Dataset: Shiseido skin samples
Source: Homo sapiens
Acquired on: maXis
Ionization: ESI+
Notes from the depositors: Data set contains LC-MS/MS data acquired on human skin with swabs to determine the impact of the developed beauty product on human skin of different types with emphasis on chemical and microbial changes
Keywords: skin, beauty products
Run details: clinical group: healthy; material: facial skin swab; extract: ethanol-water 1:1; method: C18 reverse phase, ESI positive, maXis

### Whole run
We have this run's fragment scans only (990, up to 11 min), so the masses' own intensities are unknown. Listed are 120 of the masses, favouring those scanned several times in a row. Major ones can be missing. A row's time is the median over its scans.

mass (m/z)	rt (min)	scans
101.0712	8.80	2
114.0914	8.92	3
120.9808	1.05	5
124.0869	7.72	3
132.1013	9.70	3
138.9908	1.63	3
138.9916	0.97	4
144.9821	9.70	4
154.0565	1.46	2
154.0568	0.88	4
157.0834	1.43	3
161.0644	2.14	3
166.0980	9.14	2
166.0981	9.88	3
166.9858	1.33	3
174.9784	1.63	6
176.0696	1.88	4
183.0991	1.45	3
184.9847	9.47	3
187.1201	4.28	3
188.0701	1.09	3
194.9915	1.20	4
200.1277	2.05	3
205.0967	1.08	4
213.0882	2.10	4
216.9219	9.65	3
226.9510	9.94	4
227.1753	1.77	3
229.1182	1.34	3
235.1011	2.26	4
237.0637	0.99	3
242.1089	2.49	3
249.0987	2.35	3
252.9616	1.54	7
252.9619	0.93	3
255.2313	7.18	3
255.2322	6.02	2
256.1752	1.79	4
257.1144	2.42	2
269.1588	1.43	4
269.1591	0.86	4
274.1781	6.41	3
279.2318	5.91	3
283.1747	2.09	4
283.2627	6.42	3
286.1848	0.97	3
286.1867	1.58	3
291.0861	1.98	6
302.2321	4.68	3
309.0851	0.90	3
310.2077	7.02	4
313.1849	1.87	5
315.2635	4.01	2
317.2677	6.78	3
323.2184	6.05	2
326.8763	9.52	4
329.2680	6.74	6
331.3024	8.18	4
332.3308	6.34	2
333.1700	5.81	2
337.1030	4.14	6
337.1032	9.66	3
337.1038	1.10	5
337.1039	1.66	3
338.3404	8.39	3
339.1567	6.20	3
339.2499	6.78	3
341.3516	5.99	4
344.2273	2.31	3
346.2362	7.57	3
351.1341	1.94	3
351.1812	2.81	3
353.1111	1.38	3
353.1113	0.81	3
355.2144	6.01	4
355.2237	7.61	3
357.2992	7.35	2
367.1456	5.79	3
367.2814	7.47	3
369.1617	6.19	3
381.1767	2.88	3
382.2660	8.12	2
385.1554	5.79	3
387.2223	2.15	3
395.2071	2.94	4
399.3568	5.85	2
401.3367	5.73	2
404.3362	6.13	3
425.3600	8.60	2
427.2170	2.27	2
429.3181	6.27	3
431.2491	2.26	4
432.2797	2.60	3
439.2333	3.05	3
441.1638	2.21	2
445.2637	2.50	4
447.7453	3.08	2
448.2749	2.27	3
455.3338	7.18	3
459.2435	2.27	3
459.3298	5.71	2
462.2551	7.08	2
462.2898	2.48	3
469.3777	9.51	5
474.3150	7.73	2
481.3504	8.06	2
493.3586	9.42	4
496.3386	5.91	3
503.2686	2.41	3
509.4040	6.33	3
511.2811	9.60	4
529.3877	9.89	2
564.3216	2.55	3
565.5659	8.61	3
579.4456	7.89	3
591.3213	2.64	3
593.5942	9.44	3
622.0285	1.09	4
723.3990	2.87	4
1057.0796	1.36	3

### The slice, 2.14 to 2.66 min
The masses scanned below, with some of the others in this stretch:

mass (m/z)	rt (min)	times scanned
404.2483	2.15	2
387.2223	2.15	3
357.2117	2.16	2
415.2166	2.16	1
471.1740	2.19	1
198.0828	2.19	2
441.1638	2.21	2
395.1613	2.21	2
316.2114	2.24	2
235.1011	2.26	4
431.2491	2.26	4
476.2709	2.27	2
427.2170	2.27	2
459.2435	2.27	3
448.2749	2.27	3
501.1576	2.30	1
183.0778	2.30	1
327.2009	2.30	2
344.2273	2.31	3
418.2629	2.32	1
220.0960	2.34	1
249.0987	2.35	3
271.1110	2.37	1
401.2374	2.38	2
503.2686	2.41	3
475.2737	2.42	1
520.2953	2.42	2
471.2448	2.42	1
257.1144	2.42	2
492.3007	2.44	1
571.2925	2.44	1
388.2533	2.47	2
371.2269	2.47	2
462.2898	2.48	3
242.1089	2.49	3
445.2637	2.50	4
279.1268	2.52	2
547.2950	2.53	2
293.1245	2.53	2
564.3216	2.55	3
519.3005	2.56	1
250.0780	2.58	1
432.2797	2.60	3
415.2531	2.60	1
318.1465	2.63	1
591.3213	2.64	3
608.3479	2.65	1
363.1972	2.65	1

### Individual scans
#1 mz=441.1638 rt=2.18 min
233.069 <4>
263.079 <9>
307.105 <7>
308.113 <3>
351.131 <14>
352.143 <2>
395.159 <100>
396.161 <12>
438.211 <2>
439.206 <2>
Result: Precursor loses CH2O2 to 395.159. Tentative formulas, best first: C23H25N2O7+ 0.56. The first would be C23H24N2O7 as [M+H]+.

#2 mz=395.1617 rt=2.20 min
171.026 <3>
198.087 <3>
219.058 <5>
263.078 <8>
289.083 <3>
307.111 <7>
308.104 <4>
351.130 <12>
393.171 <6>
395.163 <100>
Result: Unassigned.

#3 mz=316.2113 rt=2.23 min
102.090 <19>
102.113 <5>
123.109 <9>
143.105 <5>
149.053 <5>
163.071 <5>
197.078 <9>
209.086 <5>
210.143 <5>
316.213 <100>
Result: The ion is C16H30NO5+. This scan alone may not settle the call.

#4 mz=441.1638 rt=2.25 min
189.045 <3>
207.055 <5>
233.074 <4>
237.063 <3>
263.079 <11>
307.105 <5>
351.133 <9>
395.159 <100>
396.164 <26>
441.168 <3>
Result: Precursor loses CH2O2 to 395.159. Tentative formulas, best first: C23H25N2O7+ 0.62. The first would be C23H24N2O7 as [M+H]+. Under C23H25N2O7+: fragments: 395.159 C22H23N2O5+, 351.133 C20H19N2O4+, 233.074 C15H9N2O+, 207.055 C13H7N2O+.

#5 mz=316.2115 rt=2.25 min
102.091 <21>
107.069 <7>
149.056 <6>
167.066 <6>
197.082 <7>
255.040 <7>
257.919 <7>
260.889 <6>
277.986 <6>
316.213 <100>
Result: Ion formula probably C16H30NO5+. This scan alone may not settle the call.

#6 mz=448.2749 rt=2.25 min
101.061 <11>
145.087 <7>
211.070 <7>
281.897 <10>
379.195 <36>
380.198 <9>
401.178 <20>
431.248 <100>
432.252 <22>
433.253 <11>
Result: Precursor loses NH3 to 431.248. Tentative formulas, best first: C25H38NO6+ 0.17; C22H42NO6S+ 0.10.

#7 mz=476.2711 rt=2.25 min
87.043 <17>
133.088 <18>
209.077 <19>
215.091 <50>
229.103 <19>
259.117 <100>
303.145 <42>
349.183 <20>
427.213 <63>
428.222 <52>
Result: Small ions: 87.043 C4H7O2+.

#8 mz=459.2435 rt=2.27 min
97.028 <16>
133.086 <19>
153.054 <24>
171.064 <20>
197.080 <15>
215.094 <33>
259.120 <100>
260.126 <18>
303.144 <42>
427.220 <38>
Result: Precursor loses CH4O to 427.220.

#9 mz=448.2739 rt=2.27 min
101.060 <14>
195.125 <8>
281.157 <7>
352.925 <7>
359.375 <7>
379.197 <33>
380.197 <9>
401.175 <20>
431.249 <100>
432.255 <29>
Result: Precursor loses NH3 to 431.249.

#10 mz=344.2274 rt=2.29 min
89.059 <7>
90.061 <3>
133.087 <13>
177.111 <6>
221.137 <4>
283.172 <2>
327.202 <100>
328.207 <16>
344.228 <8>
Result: C14H30O8, seen as [M+NH4]+; assigned to heptaethylene glycol, OCCOCCOCCOCCOCCOCCOCCO. Estimated probability 0.97.
Possible structures for C14H30O8 [M+NH4]+ (probability):
- heptaethylene glycol, OCCOCCOCCOCCOCCOCCOCCO: 0.97
- other: 0.03
Annotated peaks:
- 89.059 C4H9O2+ (piece *CCOCCO)
- 133.087 C6H13O3+ (piece *CCOCCOCCO)
- 177.111 C8H17O4+ (piece *CCOCCOCCOCCO)
- 327.202 C14H31O8+ (loss of NH3)
- 344.228 C14H34NO8+ precursor

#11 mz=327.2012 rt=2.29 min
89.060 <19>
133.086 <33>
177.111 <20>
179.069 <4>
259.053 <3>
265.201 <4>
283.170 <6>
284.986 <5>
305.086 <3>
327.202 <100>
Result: Comes out with scan 10, and the two masses fit one molecule, C14H30O8, as [M+NH4]+ there and [M+H]+ here. [M+H]+ of C14H30O8; best candidate, uncertain: heptaethylene glycol, OCCOCCOCCOCCOCCOCCOCCO. Estimated probability 0.58.
Possible structures for C14H30O8 [M+H]+ (probability):
- heptaethylene glycol, OCCOCCOCCOCCOCCOCCOCCO: 0.58
- other: 0.42
Annotated peaks:
- 89.060 C4H9O2+
- 133.086 C6H13O3+ (loss of C8H18O5)
- 177.111 C8H17O4+ (loss of C6H14O4)
- 179.069 C10H11O3+
- 265.201 C13H29O5+ (loss of CH2O3)
- 327.202 C14H31O8+ precursor

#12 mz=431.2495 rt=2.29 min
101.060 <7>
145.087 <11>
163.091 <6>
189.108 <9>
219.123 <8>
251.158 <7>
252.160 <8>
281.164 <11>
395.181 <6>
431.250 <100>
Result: Ion formula probably C19H35N4O7+. The call may need more than this one scan. Estimated probability 0.53.
Annotated peaks:
- 101.060 C5H9O2+
- 145.087 C7H13O3+
- 251.158 C10H23N2O5+ (loss of C9H12N2O2)
- 252.160 C14H22NO3+ (loss of C5H13N3O4)
- 431.250 C19H35N4O7+ precursor

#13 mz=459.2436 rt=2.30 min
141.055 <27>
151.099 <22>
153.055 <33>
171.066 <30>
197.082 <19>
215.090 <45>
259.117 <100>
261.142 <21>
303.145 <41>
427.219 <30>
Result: Precursor loses CH4O to 427.219.

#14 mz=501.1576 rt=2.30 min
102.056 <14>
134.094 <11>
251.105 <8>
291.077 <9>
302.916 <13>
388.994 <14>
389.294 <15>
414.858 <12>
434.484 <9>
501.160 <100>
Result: The ion is C20H30NaO13+. This ion alone may not settle the call.

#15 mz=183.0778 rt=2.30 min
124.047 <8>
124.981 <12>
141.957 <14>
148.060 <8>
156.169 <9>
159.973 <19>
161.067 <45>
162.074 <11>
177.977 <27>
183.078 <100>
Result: Reads as inorganic or metal-containing ion. This scan alone may not settle the call. Estimated probability 0.76.

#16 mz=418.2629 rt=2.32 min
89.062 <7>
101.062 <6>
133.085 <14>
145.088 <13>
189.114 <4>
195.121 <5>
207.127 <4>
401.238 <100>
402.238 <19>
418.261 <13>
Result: Likely formula C17H36O10 ([M+NH4]+, ion C17H40NO10+). Estimated probability 0.85.
Possible structures for C17H36O10 [M+NH4]+ (probability):
- OCCOCCOCCOCCOCC(O)COCCOCCOCCO (in silico): 0.06
- OCCOCCOCCOCCOCCOCC(O)COCCOCCO (in silico): 0.05
- other: 0.89
Annotated peaks:
- 133.085 C6H13O3+
- 145.088 C7H13O3+
- 195.121 C8H19O5+
- 401.238 C17H37O10+ (loss of NH3)
- 402.238 C16H36NO10+ (loss of CH4)
- 418.261 C17H40NO10+ precursor

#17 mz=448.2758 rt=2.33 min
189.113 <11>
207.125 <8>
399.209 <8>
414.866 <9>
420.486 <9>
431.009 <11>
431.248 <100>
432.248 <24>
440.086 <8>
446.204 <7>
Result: Precursor loses NH3 to 431.248.

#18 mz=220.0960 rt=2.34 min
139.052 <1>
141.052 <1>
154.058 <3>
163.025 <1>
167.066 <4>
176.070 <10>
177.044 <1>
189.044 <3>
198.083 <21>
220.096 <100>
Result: Ion formula probably C12H14NO3+. This scan alone may not settle the call.

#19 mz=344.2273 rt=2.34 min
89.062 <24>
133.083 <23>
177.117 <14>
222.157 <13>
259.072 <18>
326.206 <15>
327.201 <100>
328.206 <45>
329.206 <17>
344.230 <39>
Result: Ion formula probably C14H34NO8+. This ion alone may not settle the call.

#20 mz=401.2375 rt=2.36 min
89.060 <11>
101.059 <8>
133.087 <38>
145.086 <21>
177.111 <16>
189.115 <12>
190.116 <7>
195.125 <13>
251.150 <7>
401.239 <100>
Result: Comes out with scan 16, and together they fit one molecule, C17H36O10, as [M+NH4]+ there and [M+H]+ here. So this ion is probably C17H37O10+.
Annotated peaks:
- 89.060 C4H9O2+
- 101.059 C5H9O2+
- 133.087 C6H13O3+
- 145.086 C7H13O3+
- 177.111 C8H17O4+
- 195.125 C8H19O5+
- 251.150 C11H23O6+ (loss of C6H14O4)
- 401.239 C17H37O10+ precursor

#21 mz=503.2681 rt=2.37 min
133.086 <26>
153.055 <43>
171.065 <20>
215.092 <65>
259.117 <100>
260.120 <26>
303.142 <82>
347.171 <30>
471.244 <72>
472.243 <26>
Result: Precursor loses CH4O to 471.244.

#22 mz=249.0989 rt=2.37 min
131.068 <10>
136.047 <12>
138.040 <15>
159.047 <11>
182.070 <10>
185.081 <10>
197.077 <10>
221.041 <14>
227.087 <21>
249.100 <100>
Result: Precursor loses CH2O2 + H2O to 185.081.

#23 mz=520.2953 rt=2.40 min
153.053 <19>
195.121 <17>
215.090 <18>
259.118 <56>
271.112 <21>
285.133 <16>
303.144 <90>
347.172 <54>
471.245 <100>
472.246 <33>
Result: Tentative formulas, best first: C25H46NO8S+ 0.12.

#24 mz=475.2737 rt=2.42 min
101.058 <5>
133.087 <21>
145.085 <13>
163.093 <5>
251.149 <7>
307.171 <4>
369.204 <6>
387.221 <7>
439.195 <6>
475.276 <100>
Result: Unknown.

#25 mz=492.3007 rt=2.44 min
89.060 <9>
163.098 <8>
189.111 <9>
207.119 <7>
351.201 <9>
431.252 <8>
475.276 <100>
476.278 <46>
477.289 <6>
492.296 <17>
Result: Precursor loses NH3 to 475.276. Small ions: 89.060 C4H9O2+. Tentative formulas, best first: C24H43N3NaO6+ 0.14.

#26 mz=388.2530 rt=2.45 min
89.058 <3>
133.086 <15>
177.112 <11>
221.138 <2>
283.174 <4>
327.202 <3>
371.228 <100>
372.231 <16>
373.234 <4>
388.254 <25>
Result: [M+NH4]+ of C16H34O9, probably Octaethylene glycol, OCCOCCOCCOCCOCCOCCOCCOCCO. Estimated probability 0.89. Likely class: Organooxygen compounds.
Possible structures for C16H34O9 [M+NH4]+ (probability):
- Octaethylene glycol, OCCOCCOCCOCCOCCOCCOCCOCCO: 0.89
- other: 0.11
Annotated peaks:
- 133.086 C6H13O3+ (piece *CCOCCOCCO)
- 177.112 C8H17O4+ (piece *CCOCCOCCOCCO)
- 283.174 C12H27O7+ (piece *OCCOCCOCCOCCOCCOCCO)
- 371.228 C16H35O9+ (loss of NH3)
- 388.254 C16H38NO9+ precursor

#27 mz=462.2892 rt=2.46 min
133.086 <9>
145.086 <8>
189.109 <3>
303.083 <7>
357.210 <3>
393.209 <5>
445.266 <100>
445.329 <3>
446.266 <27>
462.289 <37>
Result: Likely formula C19H40O11 ([M+NH4]+, ion C19H44NO11+). Estimated probability 0.85.
Possible structures for C19H40O11 [M+NH4]+ (probability):
- OCCOCCOCCOCCOCCOCC(O)COCCOCCOCCO (in silico): 0.09
- OCCOCCOCCOCCOCC(O)COCCOCCOCCOCCO (in silico): 0.07
- other: 0.84
Annotated peaks:
- 133.086 C6H13O3+
- 145.086 C7H13O3+
- 445.266 C19H41O11+ (loss of NH3)
- 462.289 C19H44NO11+ precursor

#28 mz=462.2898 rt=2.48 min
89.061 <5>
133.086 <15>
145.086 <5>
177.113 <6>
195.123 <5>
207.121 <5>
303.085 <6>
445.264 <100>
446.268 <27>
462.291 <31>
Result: Likely formula C19H40O11 ([M+NH4]+, ion C19H44NO11+). Estimated probability 0.97. Likely class: Glycerolipids.
Possible structures for C19H40O11 [M+NH4]+ (probability):
- OCCOCCOCCOCCOCCOCC(O)COCCOCCOCCO (in silico): 0.06
- OCCOCCOCCOCCOCC(O)COCCOCCOCCOCCO (in silico): 0.04
- other: 0.90
Annotated peaks:
- 89.061 C4H9O2+
- 133.086 C6H13O3+
- 145.086 C7H13O3+
- 177.113 C8H17O4+
- 195.123 C8H19O5+
- 207.121 C9H19O5+
- 445.264 C19H41O11+ (loss of NH3)
- 462.291 C19H44NO11+ precursor

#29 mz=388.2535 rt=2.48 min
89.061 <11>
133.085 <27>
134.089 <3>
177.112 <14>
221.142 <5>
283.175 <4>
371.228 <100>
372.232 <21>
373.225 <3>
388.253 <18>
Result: [M+NH4]+ of C16H34O9, probably Octaethylene glycol, OCCOCCOCCOCCOCCOCCOCCOCCO. Estimated probability 0.87. Likely class: Organooxygen compounds.
Possible structures for C16H34O9 [M+NH4]+ (probability):
- Octaethylene glycol, OCCOCCOCCOCCOCCOCCOCCOCCO: 0.87
- other: 0.13
Annotated peaks:
- 89.061 C4H9O2+ (piece *CCOCCO)
- 133.085 C6H13O3+ (piece *CCOCCOCCO)
- 177.112 C8H17O4+ (piece *CCOCCOCCOCCO)
- 283.175 C12H27O7+ (piece *OCCOCCOCCOCCOCCOCCO)
- 371.228 C16H35O9+ (loss of NH3)
- 388.253 C16H38NO9+ precursor

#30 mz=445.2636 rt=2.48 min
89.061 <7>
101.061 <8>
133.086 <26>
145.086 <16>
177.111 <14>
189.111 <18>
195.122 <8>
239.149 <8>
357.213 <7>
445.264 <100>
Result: Elutes with scan 27, and together they fit one molecule, C19H40O11, as [M+NH4]+ there and [M+H]+ here. [M+H]+ of C19H40O11; a weak lead is OCCOCCOCCOCCOCCOCCOCCOCCOCCOCO or something close to it. Estimated probability 0.50.
Annotated peaks:
- 89.061 C4H9O2+
- 101.061 C5H9O2+
- 133.086 C6H13O3+
- 145.086 C7H13O3+
- 177.111 C8H17O4+
- 189.111 C9H17O4+
- 195.122 C8H19O5+
- 239.149 C10H23O6+
- 357.213 C15H33O9+ (loss of C4H8O2)
- 445.264 C19H41O11+ precursor

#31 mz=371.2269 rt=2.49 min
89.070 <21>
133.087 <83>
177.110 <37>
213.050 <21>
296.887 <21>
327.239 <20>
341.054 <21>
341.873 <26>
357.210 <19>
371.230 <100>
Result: Comes out with scan 26, and the two masses fit one molecule, C16H34O9, as [M+NH4]+ there and [M+H]+ here. The ion is then C16H35O9+.

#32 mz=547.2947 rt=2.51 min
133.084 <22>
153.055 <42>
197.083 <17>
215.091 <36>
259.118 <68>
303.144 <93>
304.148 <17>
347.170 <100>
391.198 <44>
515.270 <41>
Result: Precursor loses CH4O to 515.270.

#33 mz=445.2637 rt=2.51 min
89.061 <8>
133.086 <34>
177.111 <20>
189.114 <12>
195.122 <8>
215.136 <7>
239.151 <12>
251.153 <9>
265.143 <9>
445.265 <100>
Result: Appears at about the same time as scan 27, and the two masses fit one molecule, C19H40O11, as [M+NH4]+ there and [M+H]+ here. The ion is then C19H41O11+.
Annotated peaks:
- 89.061 C4H9O2+
- 133.086 C6H13O3+
- 177.111 C8H17O4+
- 189.114 C9H17O4+
- 195.122 C8H19O5+
- 239.151 C10H23O6+
- 445.265 C19H41O11+ precursor

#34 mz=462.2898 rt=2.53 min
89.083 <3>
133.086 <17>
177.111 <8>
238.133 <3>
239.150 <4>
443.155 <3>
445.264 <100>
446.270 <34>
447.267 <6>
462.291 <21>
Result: Comes out with scan 30, and the two masses fit one molecule, C19H40O11, as [M+H]+ there and [M+NH4]+ here. So this ion is probably C19H44NO11+.
Annotated peaks:
- 133.086 C6H13O3+
- 177.111 C8H17O4+
- 445.264 C19H41O11+ (loss of NH3)
- 462.291 C19H44NO11+ precursor

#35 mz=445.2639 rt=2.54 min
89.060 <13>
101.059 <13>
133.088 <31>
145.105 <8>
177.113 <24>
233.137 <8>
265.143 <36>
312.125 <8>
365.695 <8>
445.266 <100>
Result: Comes out with scan 27, and the two masses fit one molecule, C19H40O11, as [M+NH4]+ there and [M+H]+ here. That would make the ion C19H41O11+.

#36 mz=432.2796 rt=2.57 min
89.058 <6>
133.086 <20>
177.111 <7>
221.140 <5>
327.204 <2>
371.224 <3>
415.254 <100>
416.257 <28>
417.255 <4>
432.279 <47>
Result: [M+NH4]+ of C18H38O10, probably Nonaethylene glycol, OCCOCCOCCOCCOCCOCCOCCOCCOCCO. Estimated probability 0.86.
Possible structures for C18H38O10 [M+NH4]+ (probability):
- Nonaethylene glycol, OCCOCCOCCOCCOCCOCCOCCOCCOCCO: 0.86
- other: 0.14
Annotated peaks:
- 89.058 C4H9O2+ (piece *CCOCCO)
- 133.086 C6H13O3+ (piece *CCOCCOCCO)
- 177.111 C8H17O4+ (piece *CCOCCOCCOCCO)
- 221.140 C10H21O5+ (piece *CCOCCOCCOCCOCCO)
- 415.254 C18H39O10+ (loss of NH3)
- 432.279 C18H42NO10+ precursor

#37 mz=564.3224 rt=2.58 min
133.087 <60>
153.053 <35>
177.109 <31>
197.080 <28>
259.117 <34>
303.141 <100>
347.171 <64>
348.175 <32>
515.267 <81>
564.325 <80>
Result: Unknown.

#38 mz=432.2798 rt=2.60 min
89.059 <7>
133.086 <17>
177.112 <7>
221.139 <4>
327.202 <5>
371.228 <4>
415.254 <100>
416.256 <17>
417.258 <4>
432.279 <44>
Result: [M+NH4]+ of C18H38O10, probably Nonaethylene glycol, OCCOCCOCCOCCOCCOCCOCCOCCOCCO. Estimated probability 0.87.
Possible structures for C18H38O10 [M+NH4]+ (probability):
- Nonaethylene glycol, OCCOCCOCCOCCOCCOCCOCCOCCOCCO: 0.87
- other: 0.13
Annotated peaks:
- 89.059 C4H9O2+ (piece *CCOCCO)
- 133.086 C6H13O3+ (piece *CCOCCOCCO)
- 177.112 C8H17O4+ (piece *CCOCCOCCOCCO)
- 327.202 C14H31O8+ (piece *OCCOCCOCCOCCOCCOCCOCCO)
- 415.254 C18H39O10+ (loss of NH3)
- 432.279 C18H42NO10+ precursor

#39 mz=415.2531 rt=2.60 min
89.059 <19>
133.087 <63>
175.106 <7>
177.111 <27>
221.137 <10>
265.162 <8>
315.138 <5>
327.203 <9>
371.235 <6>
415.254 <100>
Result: Comes out with scan 36, and the two masses fit one molecule, C18H38O10, as [M+NH4]+ there and [M+H]+ here. [M+H]+ of C18H38O10, probably Nonaethylene glycol, OCCOCCOCCOCCOCCOCCOCCOCCOCCO. Estimated probability 0.79. Likely class: Organooxygen compounds.
Possible structures for C18H38O10 [M+H]+ (probability):
- Nonaethylene glycol, OCCOCCOCCOCCOCCOCCOCCOCCOCCO: 0.79
- other: 0.21
Annotated peaks:
- 89.059 C4H9O2+ (piece *CCOCCO)
- 133.087 C6H13O3+ (piece *CCOCCOCCO)
- 177.111 C8H17O4+ (piece *CCOCCOCCOCCO)
- 221.137 C10H21O5+ (piece *CCOCCOCCOCCOCCO)
- 327.203 C14H31O8+ (piece *OCCOCCOCCOCCOCCOCCOCCO)
- 415.254 C18H39O10+ precursor

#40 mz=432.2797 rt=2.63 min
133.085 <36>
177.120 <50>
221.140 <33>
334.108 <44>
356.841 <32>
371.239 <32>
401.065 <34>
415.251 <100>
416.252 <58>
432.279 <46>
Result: Ion formula probably C18H42NO10+. This scan alone may not settle the call. Much of the strong signal is not assigned to this ion.

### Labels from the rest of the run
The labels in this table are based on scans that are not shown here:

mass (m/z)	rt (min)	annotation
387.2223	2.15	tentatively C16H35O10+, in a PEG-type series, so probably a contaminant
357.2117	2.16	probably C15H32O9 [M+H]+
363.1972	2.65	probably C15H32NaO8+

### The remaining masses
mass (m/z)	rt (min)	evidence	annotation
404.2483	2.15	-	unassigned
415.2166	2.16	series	likely an ethoxylated polymer, in a series 44.026 Da apart in neutral mass
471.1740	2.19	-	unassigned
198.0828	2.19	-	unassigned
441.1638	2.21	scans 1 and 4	unassigned
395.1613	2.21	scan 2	unassigned
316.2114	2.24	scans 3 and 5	probably C16H30NO5+
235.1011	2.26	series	likely an ethoxylated polymer, in a series 44.026 Da apart in neutral mass
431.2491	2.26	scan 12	tentatively C19H35N4O7+
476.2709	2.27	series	likely an ethoxylated polymer, in a series 44.026 Da apart in neutral mass
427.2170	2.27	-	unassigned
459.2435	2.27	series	likely an ethoxylated polymer, in a series 44.026 Da apart in neutral mass
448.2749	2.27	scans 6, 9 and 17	unassigned
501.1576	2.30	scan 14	probably C20H30NaO13+
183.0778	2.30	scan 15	probably an inorganic or metal-containing ion
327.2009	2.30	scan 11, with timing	probably [M+H]+ of the molecule that gives 344.2273 (heptaethylene glycol), usually a lab contaminant
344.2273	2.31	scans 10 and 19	heptaethylene glycol, C14H30O8 [M+NH4]+, usually a lab contaminant
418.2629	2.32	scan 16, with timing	probably [M+NH4]+ of the molecule that gives 401.2374 (C17H36O10)
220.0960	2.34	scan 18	tentatively C12H14NO3+
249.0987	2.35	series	likely an ethoxylated polymer, in a series 44.026 Da apart in neutral mass
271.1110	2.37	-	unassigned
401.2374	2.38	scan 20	probably C17H36O10 [M+H]+
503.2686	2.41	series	likely an ethoxylated polymer, in a series 44.026 Da apart in neutral mass
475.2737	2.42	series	likely an ethoxylated polymer, in a series 44.026 Da apart in neutral mass
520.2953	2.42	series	likely an ethoxylated polymer, in a series 44.026 Da apart in neutral mass
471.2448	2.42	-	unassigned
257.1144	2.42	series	likely an ethoxylated polymer, in a series 44.026 Da apart in neutral mass
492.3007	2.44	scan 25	unassigned
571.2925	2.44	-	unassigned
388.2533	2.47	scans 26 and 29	likely Octaethylene glycol, C16H34O9 [M+NH4]+, usually a lab contaminant
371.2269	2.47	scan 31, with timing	probably [M+H]+ of the molecule that gives 388.2533 (likely Octaethylene glycol), usually a lab contaminant
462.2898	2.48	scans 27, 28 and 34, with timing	probably [M+NH4]+ of the molecule that gives 445.2637 (tentatively OCCOCCOCCOCCOCCOCCOCCOCCOCCOCO or an isomer), usually a lab contaminant
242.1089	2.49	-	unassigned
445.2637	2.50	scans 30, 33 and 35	tentatively OCCOCCOCCOCCOCCOCCOCCOCCOCCOCO or an isomer, C19H40O11 [M+H]+, usually a lab contaminant
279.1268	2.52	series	likely an ethoxylated polymer, in a series 44.026 Da apart in neutral mass
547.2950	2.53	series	likely an ethoxylated polymer, in a series 44.026 Da apart in neutral mass
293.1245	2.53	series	likely an ethoxylated polymer, in a series 44.026 Da apart in neutral mass
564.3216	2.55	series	likely an ethoxylated polymer, in a series 44.026 Da apart in neutral mass
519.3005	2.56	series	likely an ethoxylated polymer, in a series 44.026 Da apart in neutral mass
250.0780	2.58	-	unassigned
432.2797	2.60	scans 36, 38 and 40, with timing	probably [M+NH4]+ of the molecule that gives 415.2531 (likely Nonaethylene glycol), usually a lab contaminant
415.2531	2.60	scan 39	likely Nonaethylene glycol, C18H38O10 [M+H]+, usually a lab contaminant
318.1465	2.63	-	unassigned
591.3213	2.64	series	likely an ethoxylated polymer, in a series 44.026 Da apart in neutral mass
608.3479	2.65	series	likely an ethoxylated polymer, in a series 44.026 Da apart in neutral mass

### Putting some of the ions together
- At 2.31 min, 2 masses probably come from one molecule, heptaethylene glycol (C14H30O8), usually a lab contaminant: 344.2273 [M+NH4]+ and 327.2009 [M+H]+.
- At 2.38 min, 2 masses probably come from one molecule, C17H36O10: 401.2374 [M+H]+ and 418.2629 [M+NH4]+.
- At 2.47 min, 2 masses probably come from one molecule, likely Octaethylene glycol (C16H34O9), usually a lab contaminant: 388.2533 [M+NH4]+ and 371.2269 [M+H]+.
- At 2.50 min, 2 masses probably come from one molecule, tentatively OCCOCCOCCOCCOCCOCCOCCOCCOCCOCO or an isomer (C19H40O11), usually a lab contaminant: 445.2637 [M+H]+ and 462.2898 [M+NH4]+.
- At 2.60 min, 2 masses probably come from one molecule, likely Nonaethylene glycol (C18H38O10), usually a lab contaminant: 415.2531 [M+H]+ and 432.2797 [M+NH4]+.